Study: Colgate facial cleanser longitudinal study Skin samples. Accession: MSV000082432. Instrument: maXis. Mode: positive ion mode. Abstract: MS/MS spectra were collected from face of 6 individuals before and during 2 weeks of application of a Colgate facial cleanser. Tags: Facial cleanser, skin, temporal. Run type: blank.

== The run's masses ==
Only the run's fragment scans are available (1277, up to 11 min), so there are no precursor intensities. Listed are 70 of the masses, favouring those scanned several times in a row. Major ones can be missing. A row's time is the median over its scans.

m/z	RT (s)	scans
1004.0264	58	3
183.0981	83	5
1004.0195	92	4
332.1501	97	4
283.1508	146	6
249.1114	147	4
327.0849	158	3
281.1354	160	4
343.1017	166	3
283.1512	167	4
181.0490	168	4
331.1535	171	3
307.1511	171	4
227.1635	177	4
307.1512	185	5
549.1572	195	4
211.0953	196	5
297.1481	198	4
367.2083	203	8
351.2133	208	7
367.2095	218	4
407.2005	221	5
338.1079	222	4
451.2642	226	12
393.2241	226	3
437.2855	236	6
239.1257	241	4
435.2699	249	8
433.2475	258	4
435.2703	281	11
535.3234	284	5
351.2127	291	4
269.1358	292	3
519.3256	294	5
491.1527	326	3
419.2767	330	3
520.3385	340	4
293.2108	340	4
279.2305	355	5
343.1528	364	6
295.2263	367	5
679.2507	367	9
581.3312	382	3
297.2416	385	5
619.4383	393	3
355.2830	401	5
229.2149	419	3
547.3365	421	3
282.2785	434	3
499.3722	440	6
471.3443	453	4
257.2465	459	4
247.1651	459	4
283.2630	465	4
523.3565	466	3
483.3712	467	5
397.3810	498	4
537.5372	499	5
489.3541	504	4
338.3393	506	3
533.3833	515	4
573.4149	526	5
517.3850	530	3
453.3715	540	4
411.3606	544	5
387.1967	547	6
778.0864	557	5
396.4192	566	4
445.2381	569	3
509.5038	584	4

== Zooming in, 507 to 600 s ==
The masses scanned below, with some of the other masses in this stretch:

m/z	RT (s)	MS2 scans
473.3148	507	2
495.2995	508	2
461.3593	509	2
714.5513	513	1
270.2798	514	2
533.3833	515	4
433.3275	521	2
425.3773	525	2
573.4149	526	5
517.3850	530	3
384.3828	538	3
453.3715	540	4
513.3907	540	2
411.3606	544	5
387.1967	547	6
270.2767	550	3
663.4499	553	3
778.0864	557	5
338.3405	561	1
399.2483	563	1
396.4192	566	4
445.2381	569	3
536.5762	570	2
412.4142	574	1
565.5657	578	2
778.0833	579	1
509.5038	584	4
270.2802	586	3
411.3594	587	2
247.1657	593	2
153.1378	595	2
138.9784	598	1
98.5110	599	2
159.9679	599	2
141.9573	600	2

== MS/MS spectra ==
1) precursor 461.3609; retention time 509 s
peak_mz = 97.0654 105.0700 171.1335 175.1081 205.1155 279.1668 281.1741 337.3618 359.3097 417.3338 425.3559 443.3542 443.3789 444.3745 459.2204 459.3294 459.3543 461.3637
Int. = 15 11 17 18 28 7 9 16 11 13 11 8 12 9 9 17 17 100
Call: Fragments with one fitting formula: 105.0700 C8H9+, 97.0654 C6H9O+.

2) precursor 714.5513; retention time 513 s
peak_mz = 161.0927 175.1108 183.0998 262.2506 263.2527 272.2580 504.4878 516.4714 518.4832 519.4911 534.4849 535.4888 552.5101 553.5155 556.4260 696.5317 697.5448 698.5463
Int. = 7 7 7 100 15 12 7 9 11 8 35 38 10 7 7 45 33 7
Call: A weak lead: HexCer 34:2;O3, C40H75NO9, [M+H]+. Estimated probability 0.57.
Peak formulas, by exact mass: m/z 175.1108 C12H15O+; m/z 183.0998 C10H15O3+; m/z 262.2506 C18H32N+; m/z 272.2580 C16H34NO2+; m/z 519.4911 C38H63+; m/z 534.4849 C34H64NO3+; m/z 535.4888 C38H63O+; m/z 553.5155 C35H69O4+

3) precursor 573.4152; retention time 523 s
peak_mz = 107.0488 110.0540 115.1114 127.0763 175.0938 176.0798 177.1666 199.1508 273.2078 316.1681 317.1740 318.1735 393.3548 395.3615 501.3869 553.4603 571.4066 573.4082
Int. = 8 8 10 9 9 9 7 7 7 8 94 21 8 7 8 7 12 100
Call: Best ion formula, uncertain: C33H58NaO6+. A better scan would help confirm this. Estimated probability 0.70.
Peak formulas, by exact mass: m/z 107.0488 C7H7O+; m/z 115.1114 C7H15O+; m/z 127.0763 C7H11O2+; m/z 273.2078 C15H29O4+; m/z 317.1740 C17H26NaO4+; m/z 501.3869 C30H54NaO4+ (C3H4O2 lost); m/z 573.4082 C33H58NaO6+ precursor

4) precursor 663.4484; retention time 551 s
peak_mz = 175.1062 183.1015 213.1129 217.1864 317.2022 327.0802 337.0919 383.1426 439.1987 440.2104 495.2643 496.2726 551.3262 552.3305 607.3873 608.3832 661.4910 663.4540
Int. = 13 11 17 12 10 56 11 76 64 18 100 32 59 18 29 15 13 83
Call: [M+H]+ of C42H63O4P, probably Tris(2,4-di-tert-butylphenyl)phosphate, CC(C)(C)c1ccc(OP(=O)(Oc2ccc(C(C)(C)C)cc2C(C)(C)C)Oc2ccc(C(C)(C)C)cc2C(C)(C)C)c(C(C)(C)C)c1. A better scan would help confirm this. Estimated probability 0.75.
Peak formulas, by exact mass: m/z 383.1426 C22H24O4P+; m/z 495.2643 C30H40O4P+; m/z 551.3262 C34H48O4P+; m/z 607.3873 C38H56O4P+ (C4H8 lost); m/z 663.4540 C42H64O4P+ precursor
Possible structures for C42H63O4P [M+H]+ (probability): Tris(2,4-di-tert-butylphenyl)phosphate, CC(C)(C)c1ccc(OP(=O)(Oc2ccc(C(C)(C)C)cc2C(C)(C)C)Oc2ccc(C(C)(C)C)cc2C(C)(C)C)c(C(C)(C)C)c1 (0.75); tris(2,5-ditert-butylphenyl) phosphate, CC(C)(C)c1ccc(C(C)(C)C)c(OP(=O)(Oc2cc(C(C)(C)C)ccc2C(C)(C)C)Oc2cc(C(C)(C)C)ccc2C(C)(C)C)c1 (0.03); not listed (0.22)

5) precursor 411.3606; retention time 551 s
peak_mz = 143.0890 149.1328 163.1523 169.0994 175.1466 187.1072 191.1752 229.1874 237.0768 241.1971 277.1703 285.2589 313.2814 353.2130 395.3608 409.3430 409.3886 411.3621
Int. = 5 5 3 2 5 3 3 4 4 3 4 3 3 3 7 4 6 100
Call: Best ion formula, uncertain: C29H47O+. A better scan would help confirm this.

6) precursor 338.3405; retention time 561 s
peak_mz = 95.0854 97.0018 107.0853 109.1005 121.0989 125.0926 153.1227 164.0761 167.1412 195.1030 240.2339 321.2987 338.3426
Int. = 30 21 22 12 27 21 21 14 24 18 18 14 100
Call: Best ion formula, uncertain: C22H44NO+.

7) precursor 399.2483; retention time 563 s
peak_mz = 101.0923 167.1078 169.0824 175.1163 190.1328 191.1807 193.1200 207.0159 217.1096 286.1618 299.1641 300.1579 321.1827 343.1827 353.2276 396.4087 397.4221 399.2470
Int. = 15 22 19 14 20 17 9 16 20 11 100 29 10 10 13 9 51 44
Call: The ion is C18H40O7P+. A better scan would help confirm this.

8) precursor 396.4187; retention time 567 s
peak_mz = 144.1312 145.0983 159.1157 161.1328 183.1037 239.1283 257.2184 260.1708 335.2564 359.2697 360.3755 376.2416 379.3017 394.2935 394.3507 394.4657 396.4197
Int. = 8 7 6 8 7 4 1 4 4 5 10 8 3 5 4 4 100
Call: Best ion formula, uncertain: C26H54NO+. A better scan would help confirm this.

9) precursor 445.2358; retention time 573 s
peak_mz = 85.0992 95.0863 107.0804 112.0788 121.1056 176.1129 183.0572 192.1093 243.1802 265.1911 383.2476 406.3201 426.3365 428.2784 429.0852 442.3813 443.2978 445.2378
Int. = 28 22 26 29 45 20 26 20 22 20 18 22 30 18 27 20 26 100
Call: Fragments with one fitting formula: 107.0804 C3H11N2O2+, 95.0863 C7H11+.

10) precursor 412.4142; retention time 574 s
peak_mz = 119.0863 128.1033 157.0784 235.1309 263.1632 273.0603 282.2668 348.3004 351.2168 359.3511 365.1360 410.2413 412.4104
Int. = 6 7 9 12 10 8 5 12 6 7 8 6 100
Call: Best ion formula, uncertain: C26H54NO2+. A better scan would help confirm this.

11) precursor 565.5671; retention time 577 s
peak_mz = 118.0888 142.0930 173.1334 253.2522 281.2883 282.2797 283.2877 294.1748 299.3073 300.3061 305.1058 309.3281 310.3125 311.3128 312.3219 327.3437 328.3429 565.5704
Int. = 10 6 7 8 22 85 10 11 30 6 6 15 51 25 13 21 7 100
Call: Best ion formula, uncertain: C36H73N2O2+. Estimated probability 0.58.
Peak formulas, by exact mass: m/z 173.1334 C13H17+; m/z 253.2522 C17H33O+; m/z 282.2797 C18H36NO+; m/z 299.3073 C18H39N2O+; m/z 309.3281 C20H41N2+; m/z 310.3125 C20H40NO+; m/z 565.5704 C36H73N2O2+ precursor
Possible structures for C36H72N2O2 [M+H]+ (probability): N-[2-(hexadecanoylamino)ethyl]octadecanamide, CCCCCCCCCCCCCCCCCC(=O)NCCNC(=O)CCCCCCCCCCCCCCC (0.29); N-[4-(hexadecanoylamino)butyl]hexadecanamide, CCCCCCCCCCCCCCCC(=O)NCCCCNC(=O)CCCCCCCCCCCCCCC (0.07); not listed (0.64)

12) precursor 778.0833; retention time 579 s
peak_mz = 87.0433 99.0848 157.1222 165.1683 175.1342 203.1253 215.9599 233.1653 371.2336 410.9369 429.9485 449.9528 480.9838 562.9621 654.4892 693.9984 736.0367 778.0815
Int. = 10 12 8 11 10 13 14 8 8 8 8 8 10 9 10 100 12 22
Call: Precursor loses C3H6 to 736.0367. Fragments with one fitting formula: 87.0433 C4H7O2+.

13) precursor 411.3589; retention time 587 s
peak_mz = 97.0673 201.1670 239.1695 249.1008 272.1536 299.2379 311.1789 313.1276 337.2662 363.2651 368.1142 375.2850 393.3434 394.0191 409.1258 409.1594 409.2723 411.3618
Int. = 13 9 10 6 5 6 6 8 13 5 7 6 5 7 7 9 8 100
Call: Best ion formula, uncertain: C29H47O+. A better scan would help confirm this.

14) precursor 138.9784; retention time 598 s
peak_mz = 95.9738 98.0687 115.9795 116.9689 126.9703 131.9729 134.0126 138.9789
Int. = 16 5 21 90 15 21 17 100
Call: Likely inorganic or metal-containing ion. A better scan would help confirm this. Estimated probability 0.65.

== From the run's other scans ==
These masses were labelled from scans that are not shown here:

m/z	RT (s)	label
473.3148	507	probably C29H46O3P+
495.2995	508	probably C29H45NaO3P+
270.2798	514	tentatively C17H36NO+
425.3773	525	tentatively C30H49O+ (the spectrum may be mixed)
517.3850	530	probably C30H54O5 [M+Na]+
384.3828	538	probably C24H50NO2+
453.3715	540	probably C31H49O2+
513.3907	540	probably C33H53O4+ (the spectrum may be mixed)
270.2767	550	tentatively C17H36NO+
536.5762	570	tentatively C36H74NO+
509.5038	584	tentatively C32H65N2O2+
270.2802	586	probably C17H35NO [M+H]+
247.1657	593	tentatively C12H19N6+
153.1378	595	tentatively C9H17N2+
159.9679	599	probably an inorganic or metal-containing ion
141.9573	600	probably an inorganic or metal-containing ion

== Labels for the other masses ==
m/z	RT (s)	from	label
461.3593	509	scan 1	unassigned
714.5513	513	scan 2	tentatively HexCer 34:2;O3, C40H75NO9 [M+H]+
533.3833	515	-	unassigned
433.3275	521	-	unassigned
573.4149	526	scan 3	tentatively C33H58NaO6+
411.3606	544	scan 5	tentatively C29H47O+
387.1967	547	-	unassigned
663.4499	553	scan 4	likely Tris(2,4-di-tert-butylphenyl)phosphate, C42H63O4P [M+H]+, usually a lab contaminant
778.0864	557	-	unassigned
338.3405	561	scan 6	tentatively C22H44NO+
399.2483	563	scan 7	probably C18H40O7P+
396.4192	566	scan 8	tentatively C26H54NO+
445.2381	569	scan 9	unassigned
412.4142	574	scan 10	tentatively C26H54NO2+
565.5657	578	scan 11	tentatively C36H73N2O2+
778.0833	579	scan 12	unassigned
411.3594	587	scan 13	tentatively C29H47O+
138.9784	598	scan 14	probably an inorganic or metal-containing ion
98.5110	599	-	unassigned